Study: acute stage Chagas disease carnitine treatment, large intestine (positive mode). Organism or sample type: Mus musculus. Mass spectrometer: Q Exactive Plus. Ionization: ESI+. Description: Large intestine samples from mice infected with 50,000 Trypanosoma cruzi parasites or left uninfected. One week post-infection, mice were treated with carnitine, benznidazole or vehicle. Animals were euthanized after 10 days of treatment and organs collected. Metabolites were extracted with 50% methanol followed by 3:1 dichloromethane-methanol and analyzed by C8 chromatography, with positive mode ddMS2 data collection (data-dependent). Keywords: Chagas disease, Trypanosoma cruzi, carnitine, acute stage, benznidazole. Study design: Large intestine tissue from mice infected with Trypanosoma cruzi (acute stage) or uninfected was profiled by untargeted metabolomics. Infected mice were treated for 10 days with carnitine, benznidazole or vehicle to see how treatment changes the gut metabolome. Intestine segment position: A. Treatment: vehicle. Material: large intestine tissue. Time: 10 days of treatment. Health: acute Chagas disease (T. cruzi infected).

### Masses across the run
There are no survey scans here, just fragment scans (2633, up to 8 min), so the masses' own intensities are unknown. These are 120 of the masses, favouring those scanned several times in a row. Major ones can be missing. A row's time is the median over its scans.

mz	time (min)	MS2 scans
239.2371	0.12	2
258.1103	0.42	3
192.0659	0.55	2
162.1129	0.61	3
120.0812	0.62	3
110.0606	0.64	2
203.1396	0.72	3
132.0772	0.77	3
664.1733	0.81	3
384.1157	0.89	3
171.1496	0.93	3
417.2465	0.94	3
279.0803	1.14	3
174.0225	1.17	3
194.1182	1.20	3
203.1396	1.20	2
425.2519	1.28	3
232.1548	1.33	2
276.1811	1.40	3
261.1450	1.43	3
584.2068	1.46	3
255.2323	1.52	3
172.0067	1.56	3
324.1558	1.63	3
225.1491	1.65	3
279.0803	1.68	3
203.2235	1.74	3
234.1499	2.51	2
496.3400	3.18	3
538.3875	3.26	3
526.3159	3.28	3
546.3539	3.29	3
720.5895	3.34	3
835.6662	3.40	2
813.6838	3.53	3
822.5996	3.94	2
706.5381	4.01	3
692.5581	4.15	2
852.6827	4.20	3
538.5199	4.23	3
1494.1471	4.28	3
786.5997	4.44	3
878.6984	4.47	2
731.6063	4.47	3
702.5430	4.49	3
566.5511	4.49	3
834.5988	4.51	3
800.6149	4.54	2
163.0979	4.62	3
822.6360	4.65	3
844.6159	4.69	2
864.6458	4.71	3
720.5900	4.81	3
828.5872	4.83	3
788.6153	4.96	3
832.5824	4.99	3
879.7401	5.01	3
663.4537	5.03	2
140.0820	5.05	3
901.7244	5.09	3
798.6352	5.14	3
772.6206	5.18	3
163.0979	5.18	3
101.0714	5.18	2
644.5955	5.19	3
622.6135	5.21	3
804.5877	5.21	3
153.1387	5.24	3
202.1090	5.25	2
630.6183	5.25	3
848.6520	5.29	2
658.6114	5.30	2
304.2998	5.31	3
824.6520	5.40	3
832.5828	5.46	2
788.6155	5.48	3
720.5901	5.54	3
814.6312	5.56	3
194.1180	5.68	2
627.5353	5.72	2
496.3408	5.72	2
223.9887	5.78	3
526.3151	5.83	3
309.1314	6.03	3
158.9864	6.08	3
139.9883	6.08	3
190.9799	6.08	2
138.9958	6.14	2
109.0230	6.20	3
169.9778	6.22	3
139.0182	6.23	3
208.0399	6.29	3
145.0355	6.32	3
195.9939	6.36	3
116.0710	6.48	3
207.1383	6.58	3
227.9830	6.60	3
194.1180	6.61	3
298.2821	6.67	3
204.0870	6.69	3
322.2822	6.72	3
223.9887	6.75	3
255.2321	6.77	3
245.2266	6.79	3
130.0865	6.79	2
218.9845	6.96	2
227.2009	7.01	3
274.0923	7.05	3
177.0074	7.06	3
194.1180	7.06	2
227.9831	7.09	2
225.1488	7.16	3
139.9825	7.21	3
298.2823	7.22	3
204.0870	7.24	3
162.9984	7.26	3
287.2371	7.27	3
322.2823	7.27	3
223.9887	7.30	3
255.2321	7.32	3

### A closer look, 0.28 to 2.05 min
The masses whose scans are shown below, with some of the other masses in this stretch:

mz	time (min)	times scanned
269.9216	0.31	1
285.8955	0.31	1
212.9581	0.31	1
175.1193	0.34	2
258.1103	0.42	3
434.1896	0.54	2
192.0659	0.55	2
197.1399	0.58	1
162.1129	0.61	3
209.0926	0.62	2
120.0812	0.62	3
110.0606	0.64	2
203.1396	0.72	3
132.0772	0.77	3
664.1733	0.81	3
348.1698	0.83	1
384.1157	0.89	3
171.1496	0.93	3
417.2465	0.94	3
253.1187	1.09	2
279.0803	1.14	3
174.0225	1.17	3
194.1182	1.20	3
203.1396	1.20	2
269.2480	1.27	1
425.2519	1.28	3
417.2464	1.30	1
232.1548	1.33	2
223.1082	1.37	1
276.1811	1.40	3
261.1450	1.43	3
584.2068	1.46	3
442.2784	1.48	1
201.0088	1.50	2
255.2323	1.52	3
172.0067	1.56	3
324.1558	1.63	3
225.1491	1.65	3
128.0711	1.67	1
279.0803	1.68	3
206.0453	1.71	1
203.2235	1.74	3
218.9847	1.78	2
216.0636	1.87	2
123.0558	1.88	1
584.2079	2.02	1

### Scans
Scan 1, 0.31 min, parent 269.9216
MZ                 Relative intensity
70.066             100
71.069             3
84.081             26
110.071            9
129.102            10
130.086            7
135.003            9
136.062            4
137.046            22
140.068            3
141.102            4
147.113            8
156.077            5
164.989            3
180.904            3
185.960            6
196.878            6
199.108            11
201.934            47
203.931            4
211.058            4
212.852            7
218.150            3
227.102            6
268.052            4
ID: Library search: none. Formula: undetermined.

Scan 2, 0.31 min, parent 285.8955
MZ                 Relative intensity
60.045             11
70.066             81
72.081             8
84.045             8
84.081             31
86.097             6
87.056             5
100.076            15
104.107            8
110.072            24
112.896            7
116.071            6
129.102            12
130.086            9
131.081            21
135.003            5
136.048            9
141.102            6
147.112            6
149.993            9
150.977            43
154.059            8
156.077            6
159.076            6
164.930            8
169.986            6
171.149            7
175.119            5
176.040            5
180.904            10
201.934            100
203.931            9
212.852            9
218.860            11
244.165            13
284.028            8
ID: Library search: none. Formula: undetermined. Small ions: 84.081 C5H10N+, 84.045 C4H6NO+, 72.081 C4H10N+, 70.066 C4H8N+, 60.045 C2H6NO+.

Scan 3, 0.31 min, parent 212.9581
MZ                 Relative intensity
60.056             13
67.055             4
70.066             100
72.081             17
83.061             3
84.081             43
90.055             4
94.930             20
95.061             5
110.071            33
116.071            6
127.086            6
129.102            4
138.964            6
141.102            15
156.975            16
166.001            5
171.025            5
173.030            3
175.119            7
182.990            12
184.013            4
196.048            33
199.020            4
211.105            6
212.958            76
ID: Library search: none. Formula: undetermined.

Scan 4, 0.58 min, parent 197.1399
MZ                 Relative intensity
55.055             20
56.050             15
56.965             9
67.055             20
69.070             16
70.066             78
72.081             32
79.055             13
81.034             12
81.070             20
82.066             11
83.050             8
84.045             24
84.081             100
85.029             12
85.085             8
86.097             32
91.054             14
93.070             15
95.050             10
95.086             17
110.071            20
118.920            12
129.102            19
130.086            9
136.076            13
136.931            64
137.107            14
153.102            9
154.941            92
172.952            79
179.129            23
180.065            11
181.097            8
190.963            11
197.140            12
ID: Ion formula probably C9H17N4O+.
Peak formulas, by exact mass: 55.055: C4H7+ | 56.050: C3H6N+ | 67.055: C5H7+ | 69.070: C5H9+ | 70.066: C4H8N+ | 72.081: C4H10N+ | 79.055: C6H7+ | 81.034: C5H5O+ | 81.070: C6H9+ | 82.066: C5H8N+ | 83.050: C5H7O+ | 84.045: C4H6NO+ | 84.081: C5H10N+ | 86.097: C5H12N+ | 91.054: C7H7+ | 93.070: C7H9+ | 95.050: C6H7O+ | 95.086: C7H11+ | 110.071: C5H8N3+ (C4H9NO lost) | 129.102: C6H13N2O+ (C3H4N2 lost) | 136.076: C8H10NO+ (CH7N3 lost) | 137.107: C8H13N2+ (CH4N2O lost) | 153.102: C8H13N2O+ (CH4N2 lost) | 179.129: C9H15N4+ (H2O lost) | 197.140: C9H17N4O+ (precursor)

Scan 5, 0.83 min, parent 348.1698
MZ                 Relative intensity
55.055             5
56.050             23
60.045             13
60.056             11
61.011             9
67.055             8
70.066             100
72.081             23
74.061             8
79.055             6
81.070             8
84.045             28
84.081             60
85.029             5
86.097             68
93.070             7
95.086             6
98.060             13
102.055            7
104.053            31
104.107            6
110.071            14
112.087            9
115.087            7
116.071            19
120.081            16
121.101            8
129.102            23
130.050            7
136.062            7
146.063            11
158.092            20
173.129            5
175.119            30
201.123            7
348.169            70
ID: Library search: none. Ranked ion formulas (unconfirmed): C13H26N5O4S+ 0.26. Small ions: 158.092 C6H12N3O2+, 130.050 C5H8NO3+, 121.101 C9H13+, 120.081 C8H10N+, 116.071 C5H10NO2+, 115.087 C5H11N2O+, 112.087 C5H10N3+, 110.071 C5H8N3+, 104.107 C5H14NO+, 102.055 C4H8NO2+, 98.060 C5H8NO+, 95.086 C7H11+, 93.070 C7H9+, 86.097 C5H12N+, 85.029 C4H5O2+, 84.081 C5H10N+, 84.045 C4H6NO+, 81.070 C6H9+, 79.055 C6H7+, 74.061 C3H8NO+, 72.081 C4H10N+, 70.066 C4H8N+, 67.055 C5H7+, 60.045 C2H6NO+, 56.050 C3H6N+, 55.055 C4H7+.

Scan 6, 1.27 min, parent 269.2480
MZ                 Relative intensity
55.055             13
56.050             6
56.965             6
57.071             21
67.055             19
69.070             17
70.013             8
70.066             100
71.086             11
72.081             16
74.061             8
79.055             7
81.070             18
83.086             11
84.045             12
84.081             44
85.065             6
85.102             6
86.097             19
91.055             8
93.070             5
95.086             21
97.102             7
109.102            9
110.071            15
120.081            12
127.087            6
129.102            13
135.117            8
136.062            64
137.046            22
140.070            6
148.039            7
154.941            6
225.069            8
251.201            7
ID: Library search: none. Formula: undetermined. Small ions: 109.102 C8H13+, 97.102 C7H13+, 95.086 C7H11+, 85.102 C6H13+, 85.065 C5H9O+, 83.086 C6H11+, 81.070 C6H9+, 71.086 C5H11+, 69.070 C5H9+, 67.055 C5H7+, 57.071 C4H9+, 56.050 C3H6N+, 55.055 C4H7+.

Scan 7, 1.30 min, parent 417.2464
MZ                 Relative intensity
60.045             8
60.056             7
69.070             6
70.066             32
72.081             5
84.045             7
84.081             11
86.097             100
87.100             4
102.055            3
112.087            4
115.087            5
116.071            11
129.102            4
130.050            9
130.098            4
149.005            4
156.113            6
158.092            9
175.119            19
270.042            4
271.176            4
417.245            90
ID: C17H33N6O6+; most likely C17H32N6O6 as [M+H]+. No structure assigned. Class: Polypeptides.
Peak formulas, by exact mass: 60.045: C2H6NO+ | 69.070: C5H9+ | 70.066: C4H8N+ | 72.081: C4H10N+ | 84.045: C4H6NO+ | 84.081: C5H10N+ | 86.097: C5H12N+ | 112.087: C5H10N3+ | 115.087: C5H11N2O+ | 116.071: C5H10NO2+ | 129.102: C6H13N2O+ | 130.050: C5H8NO3+ | 156.113: C7H14N3O+ | 158.092: C6H12N3O2+ | 175.119: C6H15N4O2+ | 417.245: C17H33N6O6+ (precursor)

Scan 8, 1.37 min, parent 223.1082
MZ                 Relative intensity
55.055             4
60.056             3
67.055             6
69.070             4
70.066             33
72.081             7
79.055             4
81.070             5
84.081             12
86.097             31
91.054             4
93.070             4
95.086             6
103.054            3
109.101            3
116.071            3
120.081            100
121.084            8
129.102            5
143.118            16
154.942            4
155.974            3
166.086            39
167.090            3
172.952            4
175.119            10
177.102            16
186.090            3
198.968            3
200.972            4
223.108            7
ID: [M+H]+ of C11H14N2O3. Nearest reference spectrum Glycyl-L-phenylalanine, O=C(CN)NC(Cc1ccccc1)C(=O)O; the fit is partial, so an isomer is as likely.
Peak formulas, by exact mass: 55.055: C4H7+ | 70.066: C4H8N+ | 72.081: C4H10N+ | 79.055: C6H7+ | 84.081: C5H10N+ | 86.097: C5H12N+ | 91.054: C7H7+ | 93.070: C7H9+ | 103.054: C8H7+ | 120.081: C8H10N+ | 166.086: C9H12NO2+ (C2H3NO lost) | 177.102: C10H13N2O+ (CH2O2 lost) | 223.108: C11H15N2O3+ (precursor)

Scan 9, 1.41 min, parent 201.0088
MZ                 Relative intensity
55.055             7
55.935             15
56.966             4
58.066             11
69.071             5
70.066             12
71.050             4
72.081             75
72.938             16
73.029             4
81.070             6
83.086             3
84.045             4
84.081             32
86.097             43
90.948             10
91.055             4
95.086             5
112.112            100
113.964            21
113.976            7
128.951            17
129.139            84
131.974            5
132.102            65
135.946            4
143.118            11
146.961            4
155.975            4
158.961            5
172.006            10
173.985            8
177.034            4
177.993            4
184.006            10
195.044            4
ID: Probably not a sample metabolite as such: iron adduct ion, FeC7H10N2Na+. A better scan would help confirm this.

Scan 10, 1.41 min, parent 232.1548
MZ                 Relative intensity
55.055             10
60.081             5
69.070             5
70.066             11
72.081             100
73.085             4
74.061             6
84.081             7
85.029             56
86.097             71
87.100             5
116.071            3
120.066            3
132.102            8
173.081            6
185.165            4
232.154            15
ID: acylcarnitine; CAR 4:0; C11H21NO4; [M+H]+. Branching and the place of the chain on the backbone are not determined.
Peak formulas, by exact mass: 55.055: C4H7+ | 60.081: C3H10N+ | 69.070: C5H9+ | 70.066: C4H8N+ | 72.081: C4H10N+ | 74.061: C3H8NO+ | 84.081: C5H10N+ | 85.029: C4H5O2+ | 86.097: C5H12N+ | 132.102: C6H14NO2+ | 173.081: C8H13O4+ (C3H9N lost) | 232.154: C11H22NO4+ (precursor)

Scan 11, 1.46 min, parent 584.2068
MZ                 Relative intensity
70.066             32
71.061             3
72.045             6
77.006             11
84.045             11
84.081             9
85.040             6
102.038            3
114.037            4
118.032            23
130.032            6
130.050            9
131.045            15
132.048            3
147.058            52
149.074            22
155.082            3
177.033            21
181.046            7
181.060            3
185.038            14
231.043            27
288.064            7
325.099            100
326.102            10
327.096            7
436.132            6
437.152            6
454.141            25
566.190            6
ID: C21H38N5O10S2+; most likely C21H37N5O10S2 as [M+H]+. No structure assigned.
Ranked candidates for C21H37N5O10S2 [M+H]+: CC(C)(CO)C(O)C(=O)NCCC(=O)NCCSSCC(NC(=O)CCC(N)C(=O)O)C(=O)NCC(=O)O (in silico) 23% | other 77%
Peak formulas, by exact mass: 70.066: C4H8N+ | 72.045: C3H6NO+ | 77.006: C2H5OS+ | 84.045: C4H6NO+ | 84.081: C5H10N+ | 85.040: C3H5N2O+ | 118.032: C4H8NOS+ | 130.032: C5H8NOS+ | 130.050: C5H8NO3+ | 131.045: C4H7N2O3+ | 147.058: C5H11N2OS+ | 149.074: C5H13N2OS+ | 177.033: C5H9N2O3S+ | 185.038: C7H9N2O2S+

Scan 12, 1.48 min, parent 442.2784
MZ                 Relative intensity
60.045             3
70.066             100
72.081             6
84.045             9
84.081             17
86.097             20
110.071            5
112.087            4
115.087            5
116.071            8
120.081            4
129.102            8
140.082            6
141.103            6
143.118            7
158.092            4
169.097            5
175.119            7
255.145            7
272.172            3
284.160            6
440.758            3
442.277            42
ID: C19H36N7O5+; most likely C19H35N7O5 as [M+H]+. No structure assigned.
Peak formulas, by exact mass: 70.066: C4H8N+ | 72.081: C4H10N+ | 84.045: C4H6NO+ | 84.081: C5H10N+ | 86.097: C5H12N+ | 110.071: C5H8N3+ | 115.087: C5H11N2O+ | 116.071: C5H10NO2+ | 129.102: C6H13N2O+ | 140.082: C6H10N3O+ | 141.103: C7H13N2O+ | 143.118: C7H15N2O+ | 158.092: C6H12N3O2+ | 169.097: C8H13N2O2+ | 175.119: C6H15N4O2+ | 255.145: C11H19N4O3+ | 442.277: C19H36N7O5+ (precursor)

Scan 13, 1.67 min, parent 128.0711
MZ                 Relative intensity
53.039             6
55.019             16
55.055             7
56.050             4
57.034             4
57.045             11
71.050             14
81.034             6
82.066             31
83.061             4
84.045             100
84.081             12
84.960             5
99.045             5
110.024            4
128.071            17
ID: Ion formula C6H10NO2+; adduct and structure open.
Peak formulas, by exact mass: 53.039: C4H5+ (C2H5NO2 lost) | 55.019: C3H3O+ (C3H7NO lost) | 55.055: C4H7+ (C2H3NO2 lost) | 56.050: C3H6N+ (C3H4O2 lost) | 71.050: C4H7O+ (C2H3NO lost) | 81.034: C5H5O+ (CH5NO lost) | 82.066: C5H8N+ (CH2O2 lost) | 84.045: C4H6NO+ (C2H4O lost) | 84.081: C5H10N+ (CO2 lost) | 99.045: C5H7O2+ (CH3N lost) | 128.071: C6H10NO2+ (precursor)

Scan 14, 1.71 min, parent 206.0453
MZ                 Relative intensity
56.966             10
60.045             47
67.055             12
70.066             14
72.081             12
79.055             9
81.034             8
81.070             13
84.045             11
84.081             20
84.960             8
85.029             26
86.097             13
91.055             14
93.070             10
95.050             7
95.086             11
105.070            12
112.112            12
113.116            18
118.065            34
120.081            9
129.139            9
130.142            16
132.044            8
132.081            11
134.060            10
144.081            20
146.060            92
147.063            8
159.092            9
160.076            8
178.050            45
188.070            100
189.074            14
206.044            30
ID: Ion formula probably C10H8NO4+.

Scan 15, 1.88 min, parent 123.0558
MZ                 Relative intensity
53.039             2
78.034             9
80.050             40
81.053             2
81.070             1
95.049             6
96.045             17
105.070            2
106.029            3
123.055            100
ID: C6H6N2O, seen as [M+H]+. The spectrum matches Nicotinamide, NC(=O)c1cccnc1 (MSI level 2).
Peak formulas, by exact mass: 53.039: C4H5+ (C2H2N2O lost) | 78.034: C5H4N+ (CH3NO lost) | 80.050: C5H6N+ (HNCO lost) | 96.045: C5H6NO+ (HCN lost) | 106.029: C6H4NO+ (NH3 lost) | 123.055: C6H7N2O+ (precursor)

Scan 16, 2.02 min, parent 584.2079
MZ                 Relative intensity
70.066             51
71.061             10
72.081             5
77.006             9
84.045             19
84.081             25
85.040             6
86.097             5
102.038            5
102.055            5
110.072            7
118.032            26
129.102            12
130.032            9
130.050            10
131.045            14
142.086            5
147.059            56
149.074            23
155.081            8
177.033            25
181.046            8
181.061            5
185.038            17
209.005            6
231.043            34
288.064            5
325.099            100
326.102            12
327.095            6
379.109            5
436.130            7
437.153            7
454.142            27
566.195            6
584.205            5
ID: C21H38N5O10S2+; most likely C21H37N5O10S2 as [M+H]+. No structure assigned.
Ranked candidates for C21H37N5O10S2 [M+H]+: CC(C)(CO)C(O)C(=O)NCCC(=O)NCCSSCC(NC(=O)CCC(N)C(=O)O)C(=O)NCC(=O)O (in silico) 23% | other 77%
Peak formulas, by exact mass: 70.066: C4H8N+ | 71.061: C3H7N2+ | 72.081: C4H10N+ | 77.006: C2H5OS+ | 84.045: C4H6NO+ | 84.081: C5H10N+ | 85.040: C3H5N2O+ | 86.097: C5H12N+ | 102.038: C4H8NS+ | 102.055: C4H8NO2+ | 110.072: C5H8N3+ | 118.032: C4H8NOS+ | 129.102: C6H13N2O+ | 130.032: C5H8NOS+ | 130.050: C5H8NO3+ | 131.045: C4H7N2O3+ | 142.086: C7H12NO2+ | 147.059: C5H11N2OS+ | 149.074: C5H13N2OS+ | 155.081: C7H11N2O2+ | 177.033: C5H9N2O3S+ | 181.061: C8H9N2O3+ | 185.038: C7H9N2O2S+ | 566.195: C21H36N5O9S2+ (H2O lost) | 584.205: C21H38N5O10S2+ (precursor)

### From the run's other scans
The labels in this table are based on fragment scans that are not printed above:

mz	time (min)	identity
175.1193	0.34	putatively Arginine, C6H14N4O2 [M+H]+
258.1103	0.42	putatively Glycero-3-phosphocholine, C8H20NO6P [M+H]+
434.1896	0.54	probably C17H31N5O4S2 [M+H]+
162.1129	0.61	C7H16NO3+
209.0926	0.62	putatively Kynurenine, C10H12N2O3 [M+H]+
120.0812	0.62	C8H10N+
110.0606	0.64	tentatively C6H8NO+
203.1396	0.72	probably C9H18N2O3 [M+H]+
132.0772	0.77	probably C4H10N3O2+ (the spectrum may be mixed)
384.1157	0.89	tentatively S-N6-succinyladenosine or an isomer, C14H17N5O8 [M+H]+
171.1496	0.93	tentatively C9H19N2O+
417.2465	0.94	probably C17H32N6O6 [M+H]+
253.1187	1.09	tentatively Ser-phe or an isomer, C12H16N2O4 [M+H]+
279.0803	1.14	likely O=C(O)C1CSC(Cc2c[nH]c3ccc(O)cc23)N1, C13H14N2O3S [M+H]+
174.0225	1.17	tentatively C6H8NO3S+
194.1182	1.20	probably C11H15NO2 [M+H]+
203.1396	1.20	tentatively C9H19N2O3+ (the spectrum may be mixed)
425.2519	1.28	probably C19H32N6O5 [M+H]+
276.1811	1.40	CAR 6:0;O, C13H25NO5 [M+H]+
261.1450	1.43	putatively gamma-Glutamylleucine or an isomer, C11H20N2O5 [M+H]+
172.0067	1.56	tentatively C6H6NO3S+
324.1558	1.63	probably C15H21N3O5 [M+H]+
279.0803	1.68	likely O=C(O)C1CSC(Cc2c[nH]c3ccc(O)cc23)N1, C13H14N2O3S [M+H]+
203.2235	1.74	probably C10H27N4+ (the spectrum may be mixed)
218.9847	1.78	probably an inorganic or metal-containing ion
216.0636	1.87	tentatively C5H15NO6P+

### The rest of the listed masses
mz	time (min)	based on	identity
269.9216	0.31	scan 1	unknown
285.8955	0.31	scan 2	unknown
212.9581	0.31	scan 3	unknown
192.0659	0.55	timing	probably [M+H-NH3]+ of the molecule that gives 209.0926 (putatively Kynurenine)
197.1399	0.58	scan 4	tentatively C9H17N4O+
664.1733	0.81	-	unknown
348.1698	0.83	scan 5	unknown
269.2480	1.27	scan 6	unknown
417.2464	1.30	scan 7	probably C17H32N6O6 [M+H]+
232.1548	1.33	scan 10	CAR 4:0, C11H21NO4 [M+H]+
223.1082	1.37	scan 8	tentatively Glycyl-L-phenylalanine or an isomer, C11H14N2O3 [M+H]+
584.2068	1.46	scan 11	probably C21H37N5O10S2 [M+H]+
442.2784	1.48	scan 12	probably C19H35N7O5 [M+H]+
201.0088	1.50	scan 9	probably an iron adduct ion
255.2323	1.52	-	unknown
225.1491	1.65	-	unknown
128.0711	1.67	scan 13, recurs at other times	C6H10NO2+ (perhaps background, or a peak's tail)
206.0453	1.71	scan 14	tentatively C10H8NO4+
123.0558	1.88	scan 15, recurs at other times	putatively Nicotinamide, C6H6N2O [M+H]+ (perhaps background, or a peak's tail)
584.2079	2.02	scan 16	probably C21H37N5O10S2 [M+H]+

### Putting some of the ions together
- At 0.62 min, 2 masses probably come from one molecule, putatively Kynurenine (C10H12N2O3): 209.0926 [M+H]+ and 192.0659 [M+H-NH3]+.